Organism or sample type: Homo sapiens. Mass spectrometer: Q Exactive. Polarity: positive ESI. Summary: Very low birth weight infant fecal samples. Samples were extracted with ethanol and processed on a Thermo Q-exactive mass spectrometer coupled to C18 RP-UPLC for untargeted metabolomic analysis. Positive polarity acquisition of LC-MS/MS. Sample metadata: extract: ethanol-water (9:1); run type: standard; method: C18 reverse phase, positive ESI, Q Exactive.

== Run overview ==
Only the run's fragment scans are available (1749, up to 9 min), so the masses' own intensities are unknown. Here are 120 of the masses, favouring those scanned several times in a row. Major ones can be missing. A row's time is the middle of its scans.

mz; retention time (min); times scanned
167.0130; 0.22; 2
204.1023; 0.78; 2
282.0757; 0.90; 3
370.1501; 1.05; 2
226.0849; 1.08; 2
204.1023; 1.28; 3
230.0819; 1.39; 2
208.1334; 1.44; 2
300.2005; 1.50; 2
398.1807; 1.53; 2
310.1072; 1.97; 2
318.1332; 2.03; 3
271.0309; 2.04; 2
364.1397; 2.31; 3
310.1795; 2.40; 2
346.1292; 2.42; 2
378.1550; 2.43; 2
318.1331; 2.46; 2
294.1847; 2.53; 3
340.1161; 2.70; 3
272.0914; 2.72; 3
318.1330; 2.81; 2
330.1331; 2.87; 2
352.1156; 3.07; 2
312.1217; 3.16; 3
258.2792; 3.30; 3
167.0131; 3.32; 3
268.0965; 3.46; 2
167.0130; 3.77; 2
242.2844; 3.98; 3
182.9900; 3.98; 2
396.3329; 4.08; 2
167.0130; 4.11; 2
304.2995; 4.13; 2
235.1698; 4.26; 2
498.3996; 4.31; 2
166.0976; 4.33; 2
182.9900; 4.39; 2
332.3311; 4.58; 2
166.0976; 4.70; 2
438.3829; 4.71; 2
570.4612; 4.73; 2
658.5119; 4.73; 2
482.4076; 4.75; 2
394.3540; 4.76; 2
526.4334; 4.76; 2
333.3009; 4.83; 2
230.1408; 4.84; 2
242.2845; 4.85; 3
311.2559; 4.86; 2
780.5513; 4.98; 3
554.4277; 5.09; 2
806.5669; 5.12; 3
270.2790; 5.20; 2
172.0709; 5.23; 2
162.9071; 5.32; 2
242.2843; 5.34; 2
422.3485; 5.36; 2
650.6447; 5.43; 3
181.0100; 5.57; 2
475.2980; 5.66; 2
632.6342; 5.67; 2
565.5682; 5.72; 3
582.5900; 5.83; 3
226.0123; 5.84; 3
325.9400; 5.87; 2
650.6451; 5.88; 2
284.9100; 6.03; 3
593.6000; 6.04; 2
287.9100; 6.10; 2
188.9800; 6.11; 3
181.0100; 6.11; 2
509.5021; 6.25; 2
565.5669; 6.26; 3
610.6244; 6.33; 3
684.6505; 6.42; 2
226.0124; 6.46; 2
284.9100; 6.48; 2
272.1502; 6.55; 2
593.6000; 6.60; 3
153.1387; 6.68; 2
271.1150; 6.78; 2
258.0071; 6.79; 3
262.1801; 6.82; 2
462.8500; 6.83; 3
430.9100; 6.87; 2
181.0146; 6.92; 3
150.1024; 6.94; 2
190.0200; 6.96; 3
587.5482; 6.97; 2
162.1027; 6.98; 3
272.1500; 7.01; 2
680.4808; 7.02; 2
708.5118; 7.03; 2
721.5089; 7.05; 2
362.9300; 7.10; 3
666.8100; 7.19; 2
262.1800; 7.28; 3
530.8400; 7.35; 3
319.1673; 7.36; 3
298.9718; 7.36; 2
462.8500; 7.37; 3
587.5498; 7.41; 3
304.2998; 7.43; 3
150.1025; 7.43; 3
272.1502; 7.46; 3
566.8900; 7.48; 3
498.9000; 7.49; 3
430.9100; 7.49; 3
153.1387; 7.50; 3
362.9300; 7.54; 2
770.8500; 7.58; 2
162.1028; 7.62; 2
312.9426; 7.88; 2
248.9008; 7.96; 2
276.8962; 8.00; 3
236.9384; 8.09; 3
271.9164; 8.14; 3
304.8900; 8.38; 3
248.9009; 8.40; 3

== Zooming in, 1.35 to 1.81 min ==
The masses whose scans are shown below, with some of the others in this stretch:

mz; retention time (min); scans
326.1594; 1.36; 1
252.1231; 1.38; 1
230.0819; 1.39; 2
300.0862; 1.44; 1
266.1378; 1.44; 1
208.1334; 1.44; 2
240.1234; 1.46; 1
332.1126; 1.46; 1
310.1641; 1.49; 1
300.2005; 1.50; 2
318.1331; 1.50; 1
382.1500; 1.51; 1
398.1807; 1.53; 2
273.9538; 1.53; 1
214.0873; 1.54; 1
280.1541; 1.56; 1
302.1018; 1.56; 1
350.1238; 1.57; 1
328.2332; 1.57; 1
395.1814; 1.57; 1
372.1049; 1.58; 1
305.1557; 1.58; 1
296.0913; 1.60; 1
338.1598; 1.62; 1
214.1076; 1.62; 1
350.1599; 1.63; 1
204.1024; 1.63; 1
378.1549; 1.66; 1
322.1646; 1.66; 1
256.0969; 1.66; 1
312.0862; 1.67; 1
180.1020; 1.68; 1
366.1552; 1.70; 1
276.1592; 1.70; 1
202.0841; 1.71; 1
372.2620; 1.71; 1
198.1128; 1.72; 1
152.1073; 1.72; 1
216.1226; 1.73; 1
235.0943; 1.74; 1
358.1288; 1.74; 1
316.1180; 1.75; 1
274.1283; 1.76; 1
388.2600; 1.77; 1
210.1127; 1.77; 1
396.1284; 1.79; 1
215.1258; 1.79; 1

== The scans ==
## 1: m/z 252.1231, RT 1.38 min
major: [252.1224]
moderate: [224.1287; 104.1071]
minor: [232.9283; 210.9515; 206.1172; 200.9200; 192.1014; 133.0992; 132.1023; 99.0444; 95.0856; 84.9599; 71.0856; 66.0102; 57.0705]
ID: The ion is C13H18NO4+.
Peak assignments: m/z 252.1224 C13H18NO4+ (precursor); m/z 224.1287 C12H18NO3+; m/z 206.1172 C12H16NO2+; m/z 192.1014 C11H14NO2+; m/z 132.1023 C6H14NO2+; m/z 104.1071 C5H14NO+; m/z 99.0444 C5H7O2+; m/z 95.0856 C7H11+; m/z 71.0856 C5H11+; m/z 57.0705 C4H9+

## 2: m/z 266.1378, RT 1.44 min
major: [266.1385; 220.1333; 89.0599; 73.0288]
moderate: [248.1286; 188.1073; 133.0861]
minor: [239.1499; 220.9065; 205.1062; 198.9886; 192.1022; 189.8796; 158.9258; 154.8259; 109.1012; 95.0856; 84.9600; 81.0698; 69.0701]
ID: The ion is C14H20NO4+.
Peak assignments: m/z 266.1385 C14H20NO4+ (precursor); m/z 248.1286 C14H18NO3+; m/z 220.1333 C13H18NO2+; m/z 192.1022 C11H14NO2+; m/z 188.1073 C12H14NO+; m/z 109.1012 C8H13+; m/z 95.0856 C7H11+; m/z 81.0698 C6H9+; m/z 73.0288 C3H5O2+; m/z 69.0701 C5H9+

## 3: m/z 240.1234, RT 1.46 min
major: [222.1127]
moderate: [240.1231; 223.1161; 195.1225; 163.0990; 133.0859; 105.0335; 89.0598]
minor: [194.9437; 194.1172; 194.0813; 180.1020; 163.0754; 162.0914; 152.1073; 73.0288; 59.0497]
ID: The ion is C12H18NO4+.
Peak assignments: m/z 240.1231 C12H18NO4+ (precursor); m/z 222.1127 C12H16NO3+; m/z 194.1172 C11H16NO2+; m/z 180.1020 C10H14NO2+; m/z 163.0990 C10H13NO+•; m/z 163.0754 C10H11O2+; m/z 133.0859 C6H13O3+; m/z 105.0335 C7H5O+; m/z 89.0598 C4H9O2+; m/z 73.0288 C3H5O2+; m/z 59.0497 C3H7O+

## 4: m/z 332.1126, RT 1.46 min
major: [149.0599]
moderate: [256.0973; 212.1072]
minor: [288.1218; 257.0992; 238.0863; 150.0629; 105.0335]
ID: Best ion formula, uncertain: C17H18NO6+.
Peak assignments: m/z 256.0973 C15H14NO3+; m/z 238.0863 C15H12NO2+; m/z 212.1072 C14H14NO+; m/z 149.0599 C9H9O2+; m/z 105.0335 C7H5O+

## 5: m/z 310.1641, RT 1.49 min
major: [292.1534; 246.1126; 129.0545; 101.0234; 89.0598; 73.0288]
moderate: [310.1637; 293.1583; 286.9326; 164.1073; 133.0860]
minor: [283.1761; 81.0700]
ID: Best ion formula, uncertain: C16H24NO5+.
Peak assignments: m/z 310.1637 C16H24NO5+ (precursor); m/z 292.1534 C16H22NO4+; m/z 246.1126 C14H16NO3+; m/z 164.1073 C10H14NO+; m/z 133.0860 C6H13O3+; m/z 129.0545 C6H9O3+; m/z 101.0234 C4H5O3+; m/z 89.0598 C4H9O2+; m/z 81.0700 C6H9+; m/z 73.0288 C3H5O2+

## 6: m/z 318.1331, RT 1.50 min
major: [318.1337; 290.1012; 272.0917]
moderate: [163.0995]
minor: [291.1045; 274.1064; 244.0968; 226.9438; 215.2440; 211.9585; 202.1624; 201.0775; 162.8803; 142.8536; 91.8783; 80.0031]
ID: Likely formula C17H19NO5 ([M+H]+, ion C17H20NO5+).
Peak assignments: m/z 318.1337 C17H20NO5+ (precursor); m/z 290.1012 C15H16NO5+; m/z 274.1064 C15H16NO4+; m/z 272.0917 C15H14NO4+; m/z 244.0968 C14H14NO3+; m/z 163.0995 C10H13NO+•

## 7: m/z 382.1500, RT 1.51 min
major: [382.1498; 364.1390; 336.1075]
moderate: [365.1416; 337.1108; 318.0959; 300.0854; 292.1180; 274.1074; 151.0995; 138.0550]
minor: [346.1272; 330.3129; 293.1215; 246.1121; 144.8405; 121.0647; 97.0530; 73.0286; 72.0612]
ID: Likely formula C18H23NO8 ([M+H]+, ion C18H24NO8+).
Peak assignments: m/z 382.1498 C18H24NO8+ (precursor); m/z 364.1390 C18H22NO7+; m/z 346.1272 C18H20NO6+; m/z 336.1075 C16H18NO7+; m/z 318.0959 C16H16NO6+; m/z 300.0854 C16H14NO5+; m/z 292.1180 C15H18NO5+; m/z 274.1074 C15H16NO4+; m/z 246.1121 C14H16NO3+; m/z 151.0995 C9H13NO+•; m/z 138.0550 C7H8NO2+; m/z 121.0647 C8H9O+

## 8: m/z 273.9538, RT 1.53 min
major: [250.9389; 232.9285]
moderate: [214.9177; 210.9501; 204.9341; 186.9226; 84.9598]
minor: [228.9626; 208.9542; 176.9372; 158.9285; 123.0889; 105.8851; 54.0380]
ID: Likely inorganic or metal-containing ion.

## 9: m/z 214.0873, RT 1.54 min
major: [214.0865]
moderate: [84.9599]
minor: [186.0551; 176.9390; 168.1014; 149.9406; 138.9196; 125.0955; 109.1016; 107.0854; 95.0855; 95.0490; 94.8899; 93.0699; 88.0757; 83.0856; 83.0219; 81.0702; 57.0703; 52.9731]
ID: Neutral losses: C2H4 to 186.0551. Fragments with one fitting formula: 93.0699 C7H9+, 88.0757 C4H10NO+, 81.0702 C6H9+, 57.0703 C4H9+.

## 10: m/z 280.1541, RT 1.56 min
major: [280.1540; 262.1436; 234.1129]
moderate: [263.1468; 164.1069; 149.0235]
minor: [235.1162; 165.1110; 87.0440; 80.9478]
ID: The ion is C15H22NO4+.
Peak assignments: m/z 280.1540 C15H22NO4+ (precursor); m/z 262.1436 C15H20NO3+; m/z 234.1129 C13H16NO3+; m/z 164.1069 C10H14NO+; m/z 149.0235 C8H5O3+

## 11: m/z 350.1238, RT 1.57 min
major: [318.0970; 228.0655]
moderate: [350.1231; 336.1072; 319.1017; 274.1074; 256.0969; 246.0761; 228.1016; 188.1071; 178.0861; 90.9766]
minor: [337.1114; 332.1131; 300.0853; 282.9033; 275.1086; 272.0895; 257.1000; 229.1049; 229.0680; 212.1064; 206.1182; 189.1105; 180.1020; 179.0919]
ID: The ion is C17H20NO7+.
Peak assignments: m/z 350.1231 C17H20NO7+ (precursor); m/z 336.1072 C16H18NO7+; m/z 332.1131 C17H18NO6+; m/z 318.0970 C16H16NO6+; m/z 274.1074 C15H16NO4+; m/z 256.0969 C15H14NO3+; m/z 246.0761 C13H12NO4+; m/z 228.1016 C14H14NO2+; m/z 228.0655 C13H10NO3+; m/z 206.1182 C12H16NO2+; m/z 188.1071 C12H14NO+; m/z 180.1020 C10H14NO2+; m/z 178.0861 C10H12NO2+

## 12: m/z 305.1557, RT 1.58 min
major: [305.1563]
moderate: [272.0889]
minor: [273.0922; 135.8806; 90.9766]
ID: Best ion formula, uncertain: C12H26NaO7+. This ion alone may not settle the call.

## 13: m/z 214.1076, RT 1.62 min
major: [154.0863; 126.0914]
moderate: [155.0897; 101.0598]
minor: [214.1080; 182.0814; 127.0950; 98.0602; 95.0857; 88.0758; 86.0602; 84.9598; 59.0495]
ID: Likely formula C10H15NO4 ([M+H]+, ion C10H16NO4+).
Peak assignments: m/z 214.1080 C10H16NO4+ (precursor); m/z 182.0814 C9H12NO3+; m/z 154.0863 C8H12NO2+; m/z 126.0914 C7H12NO+; m/z 101.0598 C5H9O2+; m/z 98.0602 C5H8NO+; m/z 88.0758 C4H10NO+; m/z 86.0602 C4H8NO+; m/z 59.0495 C3H7O+

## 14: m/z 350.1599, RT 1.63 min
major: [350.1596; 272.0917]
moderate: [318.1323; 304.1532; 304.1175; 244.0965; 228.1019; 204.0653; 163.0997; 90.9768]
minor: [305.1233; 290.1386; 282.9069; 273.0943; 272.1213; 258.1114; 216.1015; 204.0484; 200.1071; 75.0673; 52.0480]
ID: Likely formula C18H23NO6 ([M+H]+, ion C18H24NO6+).
Peak assignments: m/z 350.1596 C18H24NO6+ (precursor); m/z 318.1323 C17H20NO5+; m/z 304.1532 C17H22NO4+; m/z 304.1175 C16H18NO5+; m/z 290.1386 C16H20NO4+; m/z 272.0917 C15H14NO4+; m/z 258.1114 C15H16NO3+; m/z 244.0965 C14H14NO3+; m/z 228.1019 C14H14NO2+; m/z 216.1015 C13H14NO2+; m/z 204.0653 C11H10NO3+; m/z 200.1071 C13H14NO+; m/z 163.0997 C10H13NO+•
Chance of each structure for C18H23NO6 [M+H]+: 0.29 CCOC(=O)C1(C#N)C(c2ccccc2)C(OC)(OC)C1(OC)OC; 0.71 something else

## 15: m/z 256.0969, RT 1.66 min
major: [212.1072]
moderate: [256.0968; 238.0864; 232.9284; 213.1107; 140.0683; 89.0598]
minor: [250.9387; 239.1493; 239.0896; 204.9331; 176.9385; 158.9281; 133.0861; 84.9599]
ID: Likely formula C15H13NO3 ([M+H]+, ion C15H14NO3+).
Peak assignments: m/z 256.0968 C15H14NO3+ (precursor); m/z 238.0864 C15H12NO2+; m/z 212.1072 C14H14NO+

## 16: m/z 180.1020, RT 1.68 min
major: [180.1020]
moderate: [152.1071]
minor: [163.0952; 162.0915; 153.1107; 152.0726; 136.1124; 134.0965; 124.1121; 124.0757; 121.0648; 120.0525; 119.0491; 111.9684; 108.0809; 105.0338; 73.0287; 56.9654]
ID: The ion is C10H14NO2+.
Peak assignments: m/z 180.1020 C10H14NO2+ (precursor); m/z 162.0915 C10H12NO+; m/z 152.1071 C9H14NO+; m/z 136.1124 C9H14N+; m/z 134.0965 C9H12N+; m/z 124.0757 C7H10NO+

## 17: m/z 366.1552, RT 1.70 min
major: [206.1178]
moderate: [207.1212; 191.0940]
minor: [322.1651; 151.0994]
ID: Best ion formula, uncertain: C18H24NO7+.
Peak assignments: m/z 206.1178 C12H16NO2+; m/z 191.0940 C11H13NO2+•

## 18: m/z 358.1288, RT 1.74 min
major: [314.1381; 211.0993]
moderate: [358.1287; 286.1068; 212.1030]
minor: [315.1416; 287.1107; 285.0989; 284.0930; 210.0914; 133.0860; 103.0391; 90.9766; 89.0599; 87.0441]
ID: Formula C19H19NO6 ([M+H]+), rings plus double bonds: 11. No structure assigned.
Peak assignments: m/z 358.1287 C19H20NO6+ (precursor); m/z 314.1381 C18H20NO4+; m/z 286.1068 C16H16NO4+; m/z 211.0993 C14H13NO+•; m/z 210.0914 C14H12NO+; m/z 103.0391 C4H7O3+; m/z 89.0599 C4H9O2+

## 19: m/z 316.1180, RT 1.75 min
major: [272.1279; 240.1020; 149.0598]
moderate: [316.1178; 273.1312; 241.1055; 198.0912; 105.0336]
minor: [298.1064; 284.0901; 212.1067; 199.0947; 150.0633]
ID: Likely formula C17H17NO5 ([M+H]+, ion C17H18NO5+).
Peak assignments: m/z 316.1178 C17H18NO5+ (precursor); m/z 272.1279 C16H18NO3+; m/z 240.1020 C15H14NO2+; m/z 198.0912 C13H12NO+; m/z 149.0598 C9H9O2+; m/z 105.0336 C7H5O+

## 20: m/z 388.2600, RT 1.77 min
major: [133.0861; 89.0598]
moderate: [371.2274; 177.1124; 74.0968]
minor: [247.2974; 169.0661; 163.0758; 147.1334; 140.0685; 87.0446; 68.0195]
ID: Formula candidates: C20H39NO4P+ 0.16. Fragments with one fitting formula: 133.0861 C6H13O3+, 89.0598 C4H9O2+, 74.0968 C4H12N+.

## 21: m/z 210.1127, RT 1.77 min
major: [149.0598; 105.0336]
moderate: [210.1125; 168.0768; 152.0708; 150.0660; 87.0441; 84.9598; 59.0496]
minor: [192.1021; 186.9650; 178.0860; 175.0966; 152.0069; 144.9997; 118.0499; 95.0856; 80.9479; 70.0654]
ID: Likely formula C11H15NO3 ([M+H]+, ion C11H16NO3+).
Peak assignments: m/z 210.1125 C11H16NO3+ (precursor); m/z 152.0708 C8H10NO2+; m/z 149.0598 C9H9O2+; m/z 118.0499 C4H8NO3+; m/z 105.0336 C7H5O+; m/z 95.0856 C7H11+; m/z 87.0441 C4H7O2+; m/z 70.0654 C4H8N+; m/z 59.0496 C3H7O+

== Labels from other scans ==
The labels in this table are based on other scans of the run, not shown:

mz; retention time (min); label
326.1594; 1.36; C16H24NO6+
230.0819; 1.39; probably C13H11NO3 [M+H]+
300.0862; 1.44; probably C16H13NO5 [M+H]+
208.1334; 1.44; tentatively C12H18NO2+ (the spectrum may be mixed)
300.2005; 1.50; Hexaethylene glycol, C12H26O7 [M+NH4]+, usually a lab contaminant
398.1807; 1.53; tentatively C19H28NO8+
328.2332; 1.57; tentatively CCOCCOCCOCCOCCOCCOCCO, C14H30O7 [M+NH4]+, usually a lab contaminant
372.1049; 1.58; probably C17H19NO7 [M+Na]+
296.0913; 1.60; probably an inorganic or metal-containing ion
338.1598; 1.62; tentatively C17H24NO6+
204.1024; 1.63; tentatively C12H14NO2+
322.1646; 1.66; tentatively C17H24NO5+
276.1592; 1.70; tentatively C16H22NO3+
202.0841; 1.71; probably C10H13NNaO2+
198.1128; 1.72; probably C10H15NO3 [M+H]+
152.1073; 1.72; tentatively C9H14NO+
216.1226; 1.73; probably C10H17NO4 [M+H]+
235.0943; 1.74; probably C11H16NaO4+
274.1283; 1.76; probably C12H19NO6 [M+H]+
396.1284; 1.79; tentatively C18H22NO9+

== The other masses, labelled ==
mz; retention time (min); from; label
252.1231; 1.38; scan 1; C13H18NO4+
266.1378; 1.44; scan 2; C14H20NO4+
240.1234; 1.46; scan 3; C12H18NO4+
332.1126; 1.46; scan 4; tentatively C17H18NO6+
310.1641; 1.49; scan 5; tentatively C16H24NO5+
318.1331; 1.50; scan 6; probably C17H19NO5 [M+H]+
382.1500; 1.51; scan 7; probably C18H23NO8 [M+H]+
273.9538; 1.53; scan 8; probably an inorganic or metal-containing ion
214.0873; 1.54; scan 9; unassigned
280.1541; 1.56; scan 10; C15H22NO4+
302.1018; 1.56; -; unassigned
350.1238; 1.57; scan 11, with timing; probably [M+H]+ of the molecule that gives 372.1049 (C17H19NO7)
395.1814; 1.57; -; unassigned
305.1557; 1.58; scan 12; tentatively C12H26NaO7+
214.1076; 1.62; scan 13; probably C10H15NO4 [M+H]+
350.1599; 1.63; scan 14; probably C18H23NO6 [M+H]+
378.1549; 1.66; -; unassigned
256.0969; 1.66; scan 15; probably C15H13NO3 [M+H]+
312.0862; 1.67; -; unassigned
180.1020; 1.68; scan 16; C10H14NO2+
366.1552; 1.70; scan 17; tentatively C18H24NO7+
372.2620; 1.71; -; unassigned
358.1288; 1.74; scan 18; probably C19H19NO6 [M+H]+
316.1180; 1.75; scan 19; probably C17H17NO5 [M+H]+
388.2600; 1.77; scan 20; unassigned
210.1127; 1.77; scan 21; probably C11H15NO3 [M+H]+
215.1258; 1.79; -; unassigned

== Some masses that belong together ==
- At 1.58 min, 2 masses probably come from one molecule, C17H19NO7: 372.1049 [M+Na]+ and 350.1238 [M+H]+.